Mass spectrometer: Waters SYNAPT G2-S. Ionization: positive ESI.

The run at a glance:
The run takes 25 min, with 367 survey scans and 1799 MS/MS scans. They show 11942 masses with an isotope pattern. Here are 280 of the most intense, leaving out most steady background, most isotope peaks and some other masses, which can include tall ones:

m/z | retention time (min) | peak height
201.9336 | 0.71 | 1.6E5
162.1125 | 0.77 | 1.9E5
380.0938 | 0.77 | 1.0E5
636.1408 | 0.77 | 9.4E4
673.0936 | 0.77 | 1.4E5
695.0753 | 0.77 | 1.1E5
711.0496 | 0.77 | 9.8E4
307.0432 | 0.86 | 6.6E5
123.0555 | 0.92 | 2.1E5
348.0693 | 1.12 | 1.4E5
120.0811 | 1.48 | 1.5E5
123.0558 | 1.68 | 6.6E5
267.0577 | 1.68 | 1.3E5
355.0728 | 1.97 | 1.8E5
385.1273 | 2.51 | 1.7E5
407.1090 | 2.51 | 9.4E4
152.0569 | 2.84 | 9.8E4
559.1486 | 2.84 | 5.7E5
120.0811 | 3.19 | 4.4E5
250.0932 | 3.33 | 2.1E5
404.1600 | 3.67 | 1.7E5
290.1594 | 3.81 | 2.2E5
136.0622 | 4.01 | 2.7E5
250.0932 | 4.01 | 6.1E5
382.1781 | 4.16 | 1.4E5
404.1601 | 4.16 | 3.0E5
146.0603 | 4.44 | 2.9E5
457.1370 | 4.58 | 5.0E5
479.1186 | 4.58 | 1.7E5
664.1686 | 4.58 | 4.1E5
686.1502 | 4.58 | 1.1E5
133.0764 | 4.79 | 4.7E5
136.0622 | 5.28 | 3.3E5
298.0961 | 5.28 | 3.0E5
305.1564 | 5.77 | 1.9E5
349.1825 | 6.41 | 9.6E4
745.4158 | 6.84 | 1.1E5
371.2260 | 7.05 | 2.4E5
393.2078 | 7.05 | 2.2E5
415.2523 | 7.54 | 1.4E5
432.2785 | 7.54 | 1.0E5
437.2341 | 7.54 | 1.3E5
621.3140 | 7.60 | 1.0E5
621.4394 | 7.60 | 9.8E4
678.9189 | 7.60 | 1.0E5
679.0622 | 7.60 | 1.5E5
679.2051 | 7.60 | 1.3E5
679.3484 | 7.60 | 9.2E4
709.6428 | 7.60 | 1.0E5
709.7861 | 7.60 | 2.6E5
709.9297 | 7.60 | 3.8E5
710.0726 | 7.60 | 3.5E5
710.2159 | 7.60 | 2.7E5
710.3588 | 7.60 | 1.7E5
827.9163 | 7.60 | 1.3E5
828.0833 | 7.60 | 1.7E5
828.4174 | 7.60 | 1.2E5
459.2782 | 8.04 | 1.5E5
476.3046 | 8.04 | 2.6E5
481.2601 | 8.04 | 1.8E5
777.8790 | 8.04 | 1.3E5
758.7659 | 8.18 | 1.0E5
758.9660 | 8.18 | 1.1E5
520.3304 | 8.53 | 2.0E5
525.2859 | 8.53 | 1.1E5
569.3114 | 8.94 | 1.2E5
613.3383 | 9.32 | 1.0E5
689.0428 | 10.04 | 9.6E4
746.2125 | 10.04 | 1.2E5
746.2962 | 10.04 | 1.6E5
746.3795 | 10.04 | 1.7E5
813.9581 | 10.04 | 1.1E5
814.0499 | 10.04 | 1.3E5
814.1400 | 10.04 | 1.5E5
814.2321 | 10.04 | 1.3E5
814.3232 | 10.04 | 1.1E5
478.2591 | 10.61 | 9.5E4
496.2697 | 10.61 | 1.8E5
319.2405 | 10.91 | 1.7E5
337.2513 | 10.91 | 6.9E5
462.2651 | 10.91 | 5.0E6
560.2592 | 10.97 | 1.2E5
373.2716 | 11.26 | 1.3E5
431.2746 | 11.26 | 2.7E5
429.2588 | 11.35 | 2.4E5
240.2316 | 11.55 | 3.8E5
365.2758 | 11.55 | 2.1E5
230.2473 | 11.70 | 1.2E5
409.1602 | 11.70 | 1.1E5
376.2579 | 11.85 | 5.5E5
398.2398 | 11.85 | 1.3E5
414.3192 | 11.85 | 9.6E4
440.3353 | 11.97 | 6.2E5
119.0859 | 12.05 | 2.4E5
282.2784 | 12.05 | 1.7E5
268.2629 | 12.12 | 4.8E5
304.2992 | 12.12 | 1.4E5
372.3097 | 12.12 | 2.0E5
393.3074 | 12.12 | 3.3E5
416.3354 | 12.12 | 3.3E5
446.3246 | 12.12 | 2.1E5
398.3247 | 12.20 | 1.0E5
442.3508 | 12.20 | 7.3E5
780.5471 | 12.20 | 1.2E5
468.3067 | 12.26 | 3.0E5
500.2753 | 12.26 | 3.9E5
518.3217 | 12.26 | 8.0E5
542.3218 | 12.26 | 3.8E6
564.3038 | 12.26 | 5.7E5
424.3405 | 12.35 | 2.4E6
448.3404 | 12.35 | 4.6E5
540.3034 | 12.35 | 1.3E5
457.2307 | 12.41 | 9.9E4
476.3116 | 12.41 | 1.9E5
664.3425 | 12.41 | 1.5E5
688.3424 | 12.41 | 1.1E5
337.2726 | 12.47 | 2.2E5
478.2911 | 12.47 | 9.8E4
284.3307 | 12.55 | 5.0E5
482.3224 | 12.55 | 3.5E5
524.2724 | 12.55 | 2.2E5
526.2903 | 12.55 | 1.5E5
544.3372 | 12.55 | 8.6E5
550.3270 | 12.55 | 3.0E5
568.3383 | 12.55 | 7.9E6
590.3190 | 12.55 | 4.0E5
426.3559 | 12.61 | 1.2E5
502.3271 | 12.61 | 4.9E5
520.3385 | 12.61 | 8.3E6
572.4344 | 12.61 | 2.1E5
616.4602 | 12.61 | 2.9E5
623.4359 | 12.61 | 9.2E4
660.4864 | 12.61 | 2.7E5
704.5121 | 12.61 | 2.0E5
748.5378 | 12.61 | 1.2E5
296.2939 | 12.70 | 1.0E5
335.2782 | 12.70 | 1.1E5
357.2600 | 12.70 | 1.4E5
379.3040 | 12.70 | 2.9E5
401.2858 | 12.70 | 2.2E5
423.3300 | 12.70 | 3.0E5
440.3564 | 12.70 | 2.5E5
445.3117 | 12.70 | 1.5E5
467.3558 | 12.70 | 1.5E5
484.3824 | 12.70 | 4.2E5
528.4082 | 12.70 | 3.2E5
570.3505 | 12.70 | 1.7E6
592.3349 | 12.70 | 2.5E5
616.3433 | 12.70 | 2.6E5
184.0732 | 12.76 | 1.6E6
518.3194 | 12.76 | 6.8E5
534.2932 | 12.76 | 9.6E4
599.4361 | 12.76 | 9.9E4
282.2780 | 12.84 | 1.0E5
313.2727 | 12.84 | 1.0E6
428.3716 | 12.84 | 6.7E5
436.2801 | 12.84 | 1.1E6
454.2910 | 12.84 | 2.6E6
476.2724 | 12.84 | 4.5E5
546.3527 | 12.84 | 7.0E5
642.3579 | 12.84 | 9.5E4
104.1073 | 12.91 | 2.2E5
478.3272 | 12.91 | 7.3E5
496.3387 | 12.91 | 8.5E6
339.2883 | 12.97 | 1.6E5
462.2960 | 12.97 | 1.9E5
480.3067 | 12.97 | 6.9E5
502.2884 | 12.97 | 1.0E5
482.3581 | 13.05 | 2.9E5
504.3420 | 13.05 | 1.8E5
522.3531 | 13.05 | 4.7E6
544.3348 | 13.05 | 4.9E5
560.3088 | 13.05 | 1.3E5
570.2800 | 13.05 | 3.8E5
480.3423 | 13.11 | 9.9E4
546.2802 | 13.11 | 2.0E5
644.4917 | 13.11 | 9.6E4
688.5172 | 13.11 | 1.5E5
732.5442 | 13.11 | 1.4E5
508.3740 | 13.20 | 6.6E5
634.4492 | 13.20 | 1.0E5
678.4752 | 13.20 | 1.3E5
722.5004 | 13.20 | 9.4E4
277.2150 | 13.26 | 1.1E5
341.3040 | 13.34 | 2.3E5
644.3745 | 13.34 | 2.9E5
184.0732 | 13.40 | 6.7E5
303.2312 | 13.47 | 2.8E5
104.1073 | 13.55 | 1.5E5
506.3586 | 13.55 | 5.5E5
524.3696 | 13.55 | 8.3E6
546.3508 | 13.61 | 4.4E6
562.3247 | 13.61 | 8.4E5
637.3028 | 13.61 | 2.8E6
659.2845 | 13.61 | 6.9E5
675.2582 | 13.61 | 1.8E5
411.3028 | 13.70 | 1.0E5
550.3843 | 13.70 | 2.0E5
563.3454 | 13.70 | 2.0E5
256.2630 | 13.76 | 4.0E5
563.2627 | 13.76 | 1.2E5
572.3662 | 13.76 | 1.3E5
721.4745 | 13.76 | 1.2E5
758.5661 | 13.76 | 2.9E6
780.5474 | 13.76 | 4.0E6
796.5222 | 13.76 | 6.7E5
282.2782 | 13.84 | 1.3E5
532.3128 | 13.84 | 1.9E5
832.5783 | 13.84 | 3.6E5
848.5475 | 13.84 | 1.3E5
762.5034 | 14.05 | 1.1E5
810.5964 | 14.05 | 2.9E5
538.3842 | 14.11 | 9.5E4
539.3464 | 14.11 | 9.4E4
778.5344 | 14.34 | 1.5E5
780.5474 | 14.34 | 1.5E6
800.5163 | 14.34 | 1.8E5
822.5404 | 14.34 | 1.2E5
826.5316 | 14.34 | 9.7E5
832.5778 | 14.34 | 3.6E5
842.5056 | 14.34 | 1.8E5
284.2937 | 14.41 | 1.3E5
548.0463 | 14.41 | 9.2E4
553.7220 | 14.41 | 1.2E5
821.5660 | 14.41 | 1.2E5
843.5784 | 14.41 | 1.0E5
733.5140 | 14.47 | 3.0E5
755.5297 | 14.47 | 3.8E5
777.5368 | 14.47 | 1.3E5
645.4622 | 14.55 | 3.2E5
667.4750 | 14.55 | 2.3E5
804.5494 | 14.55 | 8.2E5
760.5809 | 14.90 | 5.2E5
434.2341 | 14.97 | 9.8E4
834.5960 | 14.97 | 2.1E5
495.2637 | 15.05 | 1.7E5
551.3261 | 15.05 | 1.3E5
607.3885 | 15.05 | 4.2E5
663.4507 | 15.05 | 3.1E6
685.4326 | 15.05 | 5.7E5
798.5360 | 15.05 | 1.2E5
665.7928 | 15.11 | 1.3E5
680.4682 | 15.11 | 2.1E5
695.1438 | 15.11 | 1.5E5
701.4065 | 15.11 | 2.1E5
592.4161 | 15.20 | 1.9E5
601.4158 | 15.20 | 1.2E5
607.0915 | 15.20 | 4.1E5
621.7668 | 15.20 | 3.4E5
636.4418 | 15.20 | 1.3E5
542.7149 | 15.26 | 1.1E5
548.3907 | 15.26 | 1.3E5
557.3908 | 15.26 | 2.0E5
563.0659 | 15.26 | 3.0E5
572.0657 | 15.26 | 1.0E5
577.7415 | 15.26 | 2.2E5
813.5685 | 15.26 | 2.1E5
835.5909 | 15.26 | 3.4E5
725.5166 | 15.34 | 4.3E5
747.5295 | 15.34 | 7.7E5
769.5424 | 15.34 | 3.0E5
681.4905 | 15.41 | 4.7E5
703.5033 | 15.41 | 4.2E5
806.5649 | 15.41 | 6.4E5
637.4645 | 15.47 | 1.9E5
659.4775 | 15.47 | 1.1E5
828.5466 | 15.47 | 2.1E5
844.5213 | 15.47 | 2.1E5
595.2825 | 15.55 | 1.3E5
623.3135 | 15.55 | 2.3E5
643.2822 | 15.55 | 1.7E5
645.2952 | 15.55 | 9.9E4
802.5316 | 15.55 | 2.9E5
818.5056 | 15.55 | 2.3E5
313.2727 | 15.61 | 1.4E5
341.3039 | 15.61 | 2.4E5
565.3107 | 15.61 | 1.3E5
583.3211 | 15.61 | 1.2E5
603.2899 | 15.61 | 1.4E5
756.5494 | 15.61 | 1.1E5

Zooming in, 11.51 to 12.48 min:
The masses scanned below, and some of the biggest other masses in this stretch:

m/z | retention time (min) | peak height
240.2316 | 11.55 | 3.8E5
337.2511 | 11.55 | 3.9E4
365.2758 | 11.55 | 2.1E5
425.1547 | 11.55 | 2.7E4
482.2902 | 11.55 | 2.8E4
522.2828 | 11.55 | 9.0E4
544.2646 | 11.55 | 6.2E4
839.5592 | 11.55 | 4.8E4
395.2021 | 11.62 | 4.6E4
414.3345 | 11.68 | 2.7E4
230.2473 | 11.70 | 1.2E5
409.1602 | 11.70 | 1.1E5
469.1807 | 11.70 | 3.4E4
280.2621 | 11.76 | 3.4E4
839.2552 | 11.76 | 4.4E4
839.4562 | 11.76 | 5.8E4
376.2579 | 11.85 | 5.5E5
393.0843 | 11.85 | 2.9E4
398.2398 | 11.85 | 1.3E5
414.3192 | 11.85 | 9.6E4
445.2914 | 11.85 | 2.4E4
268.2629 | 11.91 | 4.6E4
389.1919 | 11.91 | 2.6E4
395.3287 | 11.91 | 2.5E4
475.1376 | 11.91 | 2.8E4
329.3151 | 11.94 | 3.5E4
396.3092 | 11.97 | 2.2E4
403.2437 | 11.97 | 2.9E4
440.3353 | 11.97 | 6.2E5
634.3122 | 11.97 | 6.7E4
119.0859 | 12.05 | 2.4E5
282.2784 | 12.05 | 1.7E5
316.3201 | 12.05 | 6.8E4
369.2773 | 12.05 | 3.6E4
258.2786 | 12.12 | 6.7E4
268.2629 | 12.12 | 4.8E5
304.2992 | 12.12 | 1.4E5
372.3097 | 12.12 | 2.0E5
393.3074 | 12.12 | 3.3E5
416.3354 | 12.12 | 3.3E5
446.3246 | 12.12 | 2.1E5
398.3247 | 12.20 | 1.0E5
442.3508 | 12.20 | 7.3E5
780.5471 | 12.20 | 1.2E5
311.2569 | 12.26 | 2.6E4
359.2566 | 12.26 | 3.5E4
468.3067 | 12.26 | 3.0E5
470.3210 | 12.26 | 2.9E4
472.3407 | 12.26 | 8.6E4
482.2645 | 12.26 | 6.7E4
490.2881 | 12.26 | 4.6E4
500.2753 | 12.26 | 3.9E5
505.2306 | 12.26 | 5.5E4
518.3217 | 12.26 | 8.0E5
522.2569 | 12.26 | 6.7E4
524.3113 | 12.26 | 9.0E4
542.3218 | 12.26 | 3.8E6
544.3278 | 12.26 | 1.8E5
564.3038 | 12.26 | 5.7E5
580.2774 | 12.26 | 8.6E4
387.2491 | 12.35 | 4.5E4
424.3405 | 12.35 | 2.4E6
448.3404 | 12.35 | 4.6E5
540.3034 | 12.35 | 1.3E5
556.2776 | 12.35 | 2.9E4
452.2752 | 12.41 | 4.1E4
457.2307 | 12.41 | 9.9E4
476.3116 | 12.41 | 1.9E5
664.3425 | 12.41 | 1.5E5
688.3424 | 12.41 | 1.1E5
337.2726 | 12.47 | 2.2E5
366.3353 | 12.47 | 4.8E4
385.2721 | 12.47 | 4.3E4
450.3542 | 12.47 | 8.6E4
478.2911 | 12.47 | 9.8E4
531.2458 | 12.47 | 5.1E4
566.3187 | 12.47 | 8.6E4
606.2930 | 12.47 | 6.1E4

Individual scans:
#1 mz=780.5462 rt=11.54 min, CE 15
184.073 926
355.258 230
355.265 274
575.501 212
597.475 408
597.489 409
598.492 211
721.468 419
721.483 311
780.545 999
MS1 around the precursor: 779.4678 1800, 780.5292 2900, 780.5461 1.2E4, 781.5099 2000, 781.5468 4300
No confident formula. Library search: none. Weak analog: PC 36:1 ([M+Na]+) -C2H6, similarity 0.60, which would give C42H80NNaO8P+. The spectrum may be mixed.

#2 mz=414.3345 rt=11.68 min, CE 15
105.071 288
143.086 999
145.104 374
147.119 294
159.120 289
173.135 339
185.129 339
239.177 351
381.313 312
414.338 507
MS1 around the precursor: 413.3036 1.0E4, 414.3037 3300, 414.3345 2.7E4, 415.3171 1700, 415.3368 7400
Composition C27H44NO2+; not identified further.

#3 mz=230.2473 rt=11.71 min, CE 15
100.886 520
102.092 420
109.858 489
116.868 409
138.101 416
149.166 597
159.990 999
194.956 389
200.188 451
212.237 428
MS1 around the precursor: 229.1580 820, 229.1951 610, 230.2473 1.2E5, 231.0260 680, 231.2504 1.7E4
Best ion formula, uncertain: C14H32NO+. Much of the strong signal is not assigned to this ion.

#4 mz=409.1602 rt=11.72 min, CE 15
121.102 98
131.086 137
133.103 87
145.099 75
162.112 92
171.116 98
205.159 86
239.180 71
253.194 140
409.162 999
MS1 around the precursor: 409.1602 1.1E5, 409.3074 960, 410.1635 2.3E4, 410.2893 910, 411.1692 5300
Best ion formula, uncertain: C22H26NaO6+. (p = 0.52).
Peak formulas, by exact mass: 121.102 C9H13+; 131.086 C10H11+; 133.103 C10H13+; 171.116 C13H15+; 205.159 C14H21O+; 239.180 C18H23+; 409.162 C22H26NaO6+ precursor

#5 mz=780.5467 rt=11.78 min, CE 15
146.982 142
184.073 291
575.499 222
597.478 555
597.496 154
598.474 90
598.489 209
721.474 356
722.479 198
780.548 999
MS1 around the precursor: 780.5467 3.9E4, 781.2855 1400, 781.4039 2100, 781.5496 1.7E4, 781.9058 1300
Best ion formula, uncertain: C42H80NNaO8P+. (p = 0.89). Class: Glycerophospholipids.
Peak formulas, by exact mass: 146.982 C2H5NaO4P+; 722.479 C38H70NNaO8P+ (C4H10 lost); 780.548 C42H80NNaO8P+ precursor

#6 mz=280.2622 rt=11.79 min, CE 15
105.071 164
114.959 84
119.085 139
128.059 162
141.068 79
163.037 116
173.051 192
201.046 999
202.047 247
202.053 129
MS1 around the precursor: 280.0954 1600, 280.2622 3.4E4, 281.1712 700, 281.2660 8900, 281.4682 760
No confident formula. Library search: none.

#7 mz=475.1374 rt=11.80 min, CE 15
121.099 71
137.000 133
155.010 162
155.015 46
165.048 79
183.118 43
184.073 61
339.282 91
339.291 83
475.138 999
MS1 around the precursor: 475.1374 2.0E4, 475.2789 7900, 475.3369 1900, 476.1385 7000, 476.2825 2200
No confident formula. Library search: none.

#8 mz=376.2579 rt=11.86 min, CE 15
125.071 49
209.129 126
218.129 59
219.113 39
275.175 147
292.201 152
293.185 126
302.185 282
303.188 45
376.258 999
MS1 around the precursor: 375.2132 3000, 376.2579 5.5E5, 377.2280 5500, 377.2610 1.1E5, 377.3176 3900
Composition C21H34N3O3+; not identified further. (p = 0.94). Class: Benzene and substituted derivatives.
Peak formulas, by exact mass: 125.071 C6H9N2O+; 209.129 C11H17N2O2+; 218.129 C12H16N3O+; 219.113 C12H15N2O2+; 275.175 C16H23N2O2+; 292.201 C16H26N3O2+ (C5H8O lost); 293.185 C16H25N2O3+ (C5H9N lost); 302.185 C17H24N3O2+ (C4H10O lost); 376.258 C21H34N3O3+ precursor

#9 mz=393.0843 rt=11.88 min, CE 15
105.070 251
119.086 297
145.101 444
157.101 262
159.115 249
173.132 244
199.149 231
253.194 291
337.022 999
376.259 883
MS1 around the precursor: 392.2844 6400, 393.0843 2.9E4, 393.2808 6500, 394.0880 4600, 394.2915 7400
Fragments with one fitting formula: 157.101 C12H13+, 119.086 C9H11+, 105.070 C8H9+. No confident formula. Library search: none.

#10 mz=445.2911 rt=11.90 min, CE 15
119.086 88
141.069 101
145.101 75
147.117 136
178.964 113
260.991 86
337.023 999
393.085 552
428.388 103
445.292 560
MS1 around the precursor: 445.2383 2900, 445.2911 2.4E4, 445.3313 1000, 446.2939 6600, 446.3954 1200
Fragments with one fitting formula: 147.117 C11H15+, 119.086 C9H11+. No confident formula. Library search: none.

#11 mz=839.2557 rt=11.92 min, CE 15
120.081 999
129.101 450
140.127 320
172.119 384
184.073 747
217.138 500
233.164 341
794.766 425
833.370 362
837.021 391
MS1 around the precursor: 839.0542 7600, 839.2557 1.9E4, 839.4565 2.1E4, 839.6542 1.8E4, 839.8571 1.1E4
Fragments with one fitting formula: 172.119 C6H14N5O+, 120.081 C8H10N+. Possible markers: 120.081 (phenylalanine immonium). No confident formula. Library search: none. The spectrum may be mixed.

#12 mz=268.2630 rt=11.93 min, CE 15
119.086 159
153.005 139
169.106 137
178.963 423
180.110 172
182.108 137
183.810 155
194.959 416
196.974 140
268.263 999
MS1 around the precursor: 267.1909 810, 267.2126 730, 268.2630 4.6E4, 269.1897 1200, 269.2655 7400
Composition C17H34NO+; not identified further. This scan alone may not settle the call. Much of the strong signal is not assigned to this ion.

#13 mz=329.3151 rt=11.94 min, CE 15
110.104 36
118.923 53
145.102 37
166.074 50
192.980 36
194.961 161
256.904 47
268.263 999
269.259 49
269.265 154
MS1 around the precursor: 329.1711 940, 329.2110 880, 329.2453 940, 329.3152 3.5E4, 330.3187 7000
Best ion formula, uncertain: C19H41N2O2+. (p = 0.53).
Structure candidates for C19H40N2O2 [M+H]+, most likely first: N,N-dimethyl-3-(tetradecanoylamino)propan-1-amine oxide, CCCCCCCCCCCCCC(=O)NCCC[N+](C)(C)[O-] (0.18); something else (0.82)
Peak formulas, by exact mass: 268.263 C17H34NO+ (C2H7NO lost); 269.259 C16H33N2O+ (C3H8O lost)

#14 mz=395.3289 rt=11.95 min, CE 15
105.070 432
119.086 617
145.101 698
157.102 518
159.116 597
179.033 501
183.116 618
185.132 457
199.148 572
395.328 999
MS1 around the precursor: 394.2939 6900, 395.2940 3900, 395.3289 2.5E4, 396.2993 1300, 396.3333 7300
Fragments with one fitting formula: 157.102 C12H13+, 145.101 C11H13+, 119.086 C9H11+, 105.070 C8H9+. No confident formula. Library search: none.

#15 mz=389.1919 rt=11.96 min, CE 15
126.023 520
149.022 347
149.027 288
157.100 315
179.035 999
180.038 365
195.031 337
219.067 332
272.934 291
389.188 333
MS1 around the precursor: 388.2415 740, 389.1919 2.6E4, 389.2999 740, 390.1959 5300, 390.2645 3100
Best ion formula, uncertain: C20H30NaO6+.

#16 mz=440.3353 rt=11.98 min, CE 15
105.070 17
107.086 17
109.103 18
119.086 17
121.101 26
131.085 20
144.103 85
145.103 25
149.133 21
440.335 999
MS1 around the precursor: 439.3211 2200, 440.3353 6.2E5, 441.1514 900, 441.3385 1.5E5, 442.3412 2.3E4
Ion C25H46NO5+, likely [M+H]+ of C25H45NO5; structure open. (p = 0.80).
Structure candidates for C25H45NO5 [M+H]+, most likely first: CCCCCC=CCC=CCCCCCC(O)CC(=O)OC(CCC(=O)[O-])[N+](C)(C)C (in silico) (0.15); something else (0.85)
Peak formulas, by exact mass: 105.070 C8H9+; 107.086 C8H11+; 119.086 C9H11+; 121.101 C9H13+; 131.085 C10H11+; 144.103 C7H14NO2+; 149.133 C11H17+; 440.335 C25H46NO5+ precursor

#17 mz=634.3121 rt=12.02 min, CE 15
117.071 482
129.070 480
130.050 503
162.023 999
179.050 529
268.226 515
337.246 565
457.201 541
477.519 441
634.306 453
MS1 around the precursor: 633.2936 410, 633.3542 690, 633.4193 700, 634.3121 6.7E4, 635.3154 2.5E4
Fragments with one fitting formula: 130.050 C5H8NO3+, 129.070 C10H9+, 117.071 C9H9+. No confident formula. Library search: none.

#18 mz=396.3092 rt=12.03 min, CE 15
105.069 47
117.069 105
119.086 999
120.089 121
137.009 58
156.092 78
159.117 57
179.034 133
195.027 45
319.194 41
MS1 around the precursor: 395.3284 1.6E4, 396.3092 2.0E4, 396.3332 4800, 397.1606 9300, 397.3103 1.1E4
Best ion formula, uncertain: C23H42NO4+. This scan alone may not settle the call. (p = 0.83).
Peak formulas, by exact mass: 105.069 C8H9+; 117.069 C9H9+; 119.086 C9H11+; 159.117 C12H15+

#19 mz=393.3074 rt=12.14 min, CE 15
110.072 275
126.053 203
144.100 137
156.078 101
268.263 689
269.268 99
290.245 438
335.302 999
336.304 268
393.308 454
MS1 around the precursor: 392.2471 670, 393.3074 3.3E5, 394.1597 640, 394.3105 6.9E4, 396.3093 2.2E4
Best ion formula, uncertain: C21H42N2NaO3+. (p = 0.77). Class: Carboxylic acids and derivatives. This scan alone may not settle the call.
Peak formulas, by exact mass: 126.053 C4H9NNaO2+; 268.263 C17H34NO+; 290.245 C17H33NNaO+; 393.308 C21H42N2NaO3+ precursor

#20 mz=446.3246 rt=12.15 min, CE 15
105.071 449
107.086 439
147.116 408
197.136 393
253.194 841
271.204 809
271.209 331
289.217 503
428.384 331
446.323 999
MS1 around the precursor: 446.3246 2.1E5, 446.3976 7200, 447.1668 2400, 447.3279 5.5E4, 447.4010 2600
Fragments with one fitting formula: 107.086 C8H11+, 105.071 C8H9+. No confident formula. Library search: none.

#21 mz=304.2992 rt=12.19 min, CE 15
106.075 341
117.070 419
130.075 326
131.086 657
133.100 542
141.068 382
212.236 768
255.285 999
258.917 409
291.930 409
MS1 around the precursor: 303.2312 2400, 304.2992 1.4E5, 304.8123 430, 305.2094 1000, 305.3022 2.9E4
Best ion formula, uncertain: C21H38N+. Much of the strong signal is not assigned to this ion.

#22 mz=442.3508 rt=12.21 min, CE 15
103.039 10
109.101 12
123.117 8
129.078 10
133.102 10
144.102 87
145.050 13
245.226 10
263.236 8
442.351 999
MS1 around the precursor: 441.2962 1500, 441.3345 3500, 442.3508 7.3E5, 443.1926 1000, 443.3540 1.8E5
Tentatively the lipid CAR 18:1;O (C25H47NO5, [M+H]+). (p = 0.52).
Peak formulas, by exact mass: 103.039 C4H7O3+; 109.101 C8H13+; 123.117 C9H15+; 133.102 C10H13+; 144.102 C7H14NO2+; 145.050 C6H9O4+; 263.236 C18H31O+; 442.351 C25H48NO5+ precursor

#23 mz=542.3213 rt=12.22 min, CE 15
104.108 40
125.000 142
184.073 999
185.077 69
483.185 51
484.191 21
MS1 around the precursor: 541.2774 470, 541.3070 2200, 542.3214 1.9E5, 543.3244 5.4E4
lysophosphatidylcholine; LPC 20:5; C28H48NO7P; [M+H]+. The chain is known only by its carbons and double bonds.
Peak formulas, by exact mass: 104.108 C5H14NO+; 125.000 C2H6O4P+; 184.073 C5H15NO4P+

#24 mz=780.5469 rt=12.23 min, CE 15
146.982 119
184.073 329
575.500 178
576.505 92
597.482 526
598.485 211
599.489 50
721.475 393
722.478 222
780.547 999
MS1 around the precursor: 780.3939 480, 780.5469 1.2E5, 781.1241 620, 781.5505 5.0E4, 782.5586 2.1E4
Ion C42H80NNaO8P+, likely [M+Na]+ of C42H80NO8P; structure open. (p = 0.73). Class: Glycerophospholipids.
Peak formulas, by exact mass: 146.982 C2H5NaO4P+; 721.475 C39H71NaO8P+ (C3H9N lost); 722.478 C38H70NNaO8P+ (C4H10 lost); 780.547 C42H80NNaO8P+ precursor

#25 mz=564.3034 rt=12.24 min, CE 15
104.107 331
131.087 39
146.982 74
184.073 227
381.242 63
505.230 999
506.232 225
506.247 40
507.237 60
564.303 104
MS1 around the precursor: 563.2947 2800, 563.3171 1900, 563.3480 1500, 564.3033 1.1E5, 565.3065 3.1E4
Elutes with scan 23, and the two masses fit one molecule, C28H48NO7P, as [M+H]+ there and [M+Na]+ here. Probably LPC 20:5, C28H48NO7P, as [M+Na]+. (p = 0.72).
Peak formulas, by exact mass: 104.107 C5H14NO+; 146.982 C2H5NaO4P+; 505.230 C25H39NaO7P+ (C3H9N lost); 564.303 C28H48NNaO7P+ precursor

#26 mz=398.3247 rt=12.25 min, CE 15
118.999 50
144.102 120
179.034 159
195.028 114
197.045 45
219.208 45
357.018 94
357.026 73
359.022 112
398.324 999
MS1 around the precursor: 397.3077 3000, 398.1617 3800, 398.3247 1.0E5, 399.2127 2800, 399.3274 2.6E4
Best ion formula, uncertain: C23H44NO4+.

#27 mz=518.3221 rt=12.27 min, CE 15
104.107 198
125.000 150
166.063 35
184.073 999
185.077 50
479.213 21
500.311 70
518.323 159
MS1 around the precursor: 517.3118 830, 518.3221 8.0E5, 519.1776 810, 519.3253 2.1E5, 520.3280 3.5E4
Fragments are those of a lysophosphatidylcholine. Mass fits LPC 18:3, C26H48NO7P, as [M+H]+.
Peak formulas, by exact mass: 104.107 C5H14NO+; 125.000 C2H6O4P+; 184.073 C5H15NO4P+; 500.311 C26H47NO6P+ (H2O lost); 518.323 C26H49NO7P+ precursor

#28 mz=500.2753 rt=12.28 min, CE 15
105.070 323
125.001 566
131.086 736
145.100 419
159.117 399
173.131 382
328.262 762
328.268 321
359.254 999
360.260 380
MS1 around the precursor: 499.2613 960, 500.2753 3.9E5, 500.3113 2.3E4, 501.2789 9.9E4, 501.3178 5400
Composition C25H43NO7P+; not identified further.

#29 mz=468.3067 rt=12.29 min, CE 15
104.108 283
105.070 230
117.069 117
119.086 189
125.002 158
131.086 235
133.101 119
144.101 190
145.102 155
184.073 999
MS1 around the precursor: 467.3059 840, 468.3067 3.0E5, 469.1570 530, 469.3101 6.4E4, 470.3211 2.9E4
Lipid: LPC 14:0 (C22H46NO7P, [M+H]+).
Peak formulas, by exact mass: 104.108 C5H14NO+; 105.070 C8H9+; 117.069 C9H9+; 119.086 C9H11+; 131.086 C10H11+; 133.101 C10H13+; 144.101 C7H14NO2+; 145.102 C11H13+; 184.073 C5H15NO4P+

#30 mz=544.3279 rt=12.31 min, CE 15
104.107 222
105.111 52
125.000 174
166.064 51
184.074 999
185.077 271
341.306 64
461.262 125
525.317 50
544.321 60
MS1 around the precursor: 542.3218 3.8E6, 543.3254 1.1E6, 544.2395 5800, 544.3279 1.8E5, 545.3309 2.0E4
Probably LPC 20:5, C28H48NO7P, as [M+H]+. What was isolated is the M+2 isotope of that ion. (p = 0.77)

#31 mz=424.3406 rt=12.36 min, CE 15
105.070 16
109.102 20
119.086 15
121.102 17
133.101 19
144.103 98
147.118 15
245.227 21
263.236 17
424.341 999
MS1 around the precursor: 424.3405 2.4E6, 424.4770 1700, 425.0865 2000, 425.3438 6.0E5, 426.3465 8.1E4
Composition C25H46NO4+; not identified further. (p = 1.00).
Peak formulas, by exact mass: 105.070 C8H9+; 109.102 C8H13+; 119.086 C9H11+; 121.102 C9H13+; 133.101 C10H13+; 144.103 C7H14NO2+; 147.118 C11H15+; 245.227 C18H29+; 263.236 C18H31O+; 424.341 C25H46NO4+ precursor

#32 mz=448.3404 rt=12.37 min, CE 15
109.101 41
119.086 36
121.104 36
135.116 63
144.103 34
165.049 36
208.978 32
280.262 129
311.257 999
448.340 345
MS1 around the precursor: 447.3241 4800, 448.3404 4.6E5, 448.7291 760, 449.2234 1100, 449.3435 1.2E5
Composition C27H46NO4+; not identified further. This scan alone may not settle the call. (p = 0.98).
Peak formulas, by exact mass: 109.101 C8H13+; 135.116 C10H15+; 311.257 C19H35O3+; 448.340 C27H46NO4+ precursor

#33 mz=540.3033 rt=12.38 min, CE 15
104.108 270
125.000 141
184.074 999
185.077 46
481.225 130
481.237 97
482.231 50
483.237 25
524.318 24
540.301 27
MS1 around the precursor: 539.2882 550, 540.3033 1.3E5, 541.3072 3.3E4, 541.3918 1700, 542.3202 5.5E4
Composition C26H48NNaO7P+; not identified further. (p = 0.99). Class: Glycerophospholipids.
Peak formulas, by exact mass: 104.108 C5H14NO+; 481.237 C23H39NaO7P+ (C3H9N lost)

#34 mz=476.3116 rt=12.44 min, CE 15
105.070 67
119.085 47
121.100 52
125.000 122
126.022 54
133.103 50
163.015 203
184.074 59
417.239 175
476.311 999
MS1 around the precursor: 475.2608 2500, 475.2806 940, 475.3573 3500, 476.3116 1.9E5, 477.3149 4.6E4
Best ion formula, uncertain: C24H47NO6P+. (p = 0.67).
Peak formulas, by exact mass: 105.070 C8H9+; 119.085 C9H11+; 121.100 C9H13+; 125.000 C2H6O4P+; 133.103 C10H13+; 163.015 C5H8O4P+; 184.074 C5H15NO4P+; 417.239 C21H38O6P+ (C3H9N lost); 476.311 C24H47NO6P+ precursor

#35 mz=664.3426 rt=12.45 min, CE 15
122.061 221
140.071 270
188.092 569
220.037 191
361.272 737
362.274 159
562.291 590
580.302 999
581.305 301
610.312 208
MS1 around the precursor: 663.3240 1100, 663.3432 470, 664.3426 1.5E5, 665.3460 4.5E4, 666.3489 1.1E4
Ion C31H55NO12P+, likely [M+H]+ of C31H54NO12P; structure open. (p = 0.80).
Structure candidates for C31H54NO12P [M+H]+, most likely first: CCCCCC=CCC=CCC=CCC=CCCCC(=O)OC(CO)COP(=O)(O)OCCNCC1(O)OCC(O)C(O)C1O (in silico) (0.13); CCCCCC=CCC=CCC=CCC=CCCCC(=O)OCC(O)COP(=O)(O)OCCNCC1(O)OCC(O)C(O)C1O (in silico) (0.06); something else (0.81)
Peak formulas, by exact mass: 122.061 C7H8NO+; 140.071 C7H10NO2+; 188.092 C8H14NO4+; 220.037 C7H11NO5P+; 361.272 C23H37O3+

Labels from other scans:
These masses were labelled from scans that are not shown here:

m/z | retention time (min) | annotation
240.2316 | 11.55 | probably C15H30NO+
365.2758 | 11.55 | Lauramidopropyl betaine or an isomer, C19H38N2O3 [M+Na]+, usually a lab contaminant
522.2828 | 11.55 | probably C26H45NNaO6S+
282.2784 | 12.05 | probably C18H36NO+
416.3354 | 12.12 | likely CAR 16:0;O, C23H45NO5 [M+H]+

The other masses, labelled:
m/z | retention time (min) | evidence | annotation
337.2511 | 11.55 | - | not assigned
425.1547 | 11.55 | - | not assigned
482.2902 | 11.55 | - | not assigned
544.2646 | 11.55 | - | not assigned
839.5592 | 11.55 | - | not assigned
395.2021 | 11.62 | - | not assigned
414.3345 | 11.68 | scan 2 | probably C27H44NO2+
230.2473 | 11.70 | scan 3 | tentatively C14H32NO+ (the spectrum may be mixed)
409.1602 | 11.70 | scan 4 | tentatively C22H26NaO6+
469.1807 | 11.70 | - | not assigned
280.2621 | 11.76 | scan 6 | not assigned
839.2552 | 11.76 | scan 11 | not assigned
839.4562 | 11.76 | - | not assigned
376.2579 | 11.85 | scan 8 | C21H34N3O3+
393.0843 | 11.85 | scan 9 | not assigned
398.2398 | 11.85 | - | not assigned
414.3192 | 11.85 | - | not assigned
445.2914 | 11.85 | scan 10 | not assigned
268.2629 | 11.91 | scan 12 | probably C17H34NO+ (the spectrum may be mixed)
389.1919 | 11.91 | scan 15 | tentatively C20H30NaO6+
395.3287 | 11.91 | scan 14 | not assigned
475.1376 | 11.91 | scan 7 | not assigned
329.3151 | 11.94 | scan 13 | tentatively C19H41N2O2+
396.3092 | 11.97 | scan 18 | tentatively C23H42NO4+
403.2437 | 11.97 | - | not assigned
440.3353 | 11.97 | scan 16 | probably C25H45NO5 [M+H]+
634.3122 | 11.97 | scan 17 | not assigned
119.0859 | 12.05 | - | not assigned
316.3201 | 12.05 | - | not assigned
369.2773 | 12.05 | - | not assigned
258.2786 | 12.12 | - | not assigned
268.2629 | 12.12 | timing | probably an in-source fragment of the molecule that gives 393.3074 (tentatively C21H42N2NaO3+)
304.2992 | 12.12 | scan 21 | tentatively C21H38N+ (the spectrum may be mixed)
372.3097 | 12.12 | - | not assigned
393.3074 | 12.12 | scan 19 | tentatively C21H42N2NaO3+
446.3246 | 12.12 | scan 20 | not assigned
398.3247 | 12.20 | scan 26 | tentatively C23H44NO4+
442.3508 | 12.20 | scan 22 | tentatively CAR 18:1;O, C25H47NO5 [M+H]+
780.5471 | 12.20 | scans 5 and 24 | probably C42H80NO8P [M+Na]+
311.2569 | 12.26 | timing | probably an in-source fragment of the molecule that gives 448.3404 (C27H46NO4+)
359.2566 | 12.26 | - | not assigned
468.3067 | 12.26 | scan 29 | LPC 14:0, C22H46NO7P [M+H]+
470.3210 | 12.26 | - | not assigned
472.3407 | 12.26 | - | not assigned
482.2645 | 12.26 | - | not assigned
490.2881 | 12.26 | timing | probably [M+Na]+ of the molecule that gives 468.3067 (LPC 14:0)
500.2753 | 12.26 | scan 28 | probably C25H43NO7P+
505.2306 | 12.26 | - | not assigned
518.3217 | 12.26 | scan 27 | LPC 18:3, C26H48NO7P [M+H]+
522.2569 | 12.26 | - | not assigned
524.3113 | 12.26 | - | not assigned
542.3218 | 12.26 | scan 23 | LPC 20:5, C28H48NO7P [M+H]+
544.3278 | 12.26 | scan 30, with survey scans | probably an isotope peak of 542.3218
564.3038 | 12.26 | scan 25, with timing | probably [M+Na]+ of the molecule that gives 542.3218 (LPC 20:5)
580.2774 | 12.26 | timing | probably [M+K]+ of the molecule that gives 542.3218 (LPC 20:5)
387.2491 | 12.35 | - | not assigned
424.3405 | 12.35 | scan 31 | C25H46NO4+
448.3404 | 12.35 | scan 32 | probably C27H46NO4+
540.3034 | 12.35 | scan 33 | C26H48NNaO7P+
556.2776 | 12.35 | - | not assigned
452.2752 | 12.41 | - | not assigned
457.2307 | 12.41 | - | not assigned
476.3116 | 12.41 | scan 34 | tentatively C24H47NO6P+
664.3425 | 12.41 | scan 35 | probably C31H54NO12P [M+H]+
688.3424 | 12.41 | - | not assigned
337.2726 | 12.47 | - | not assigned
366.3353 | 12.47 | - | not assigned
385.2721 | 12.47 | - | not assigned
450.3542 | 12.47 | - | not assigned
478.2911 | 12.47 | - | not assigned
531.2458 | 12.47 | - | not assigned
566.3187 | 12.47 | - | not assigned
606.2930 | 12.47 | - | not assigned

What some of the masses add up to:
- At 12.26 min, 3 masses probably come from one molecule, LPC 20:5 (C28H48NO7P): 542.3218 [M+H]+, 564.3038 [M+Na]+ and 580.2774 [M+K]+.
- At 12.26 min, 2 masses probably come from one molecule, LPC 14:0 (C22H46NO7P): 468.3067 [M+H]+ and 490.2881 [M+Na]+.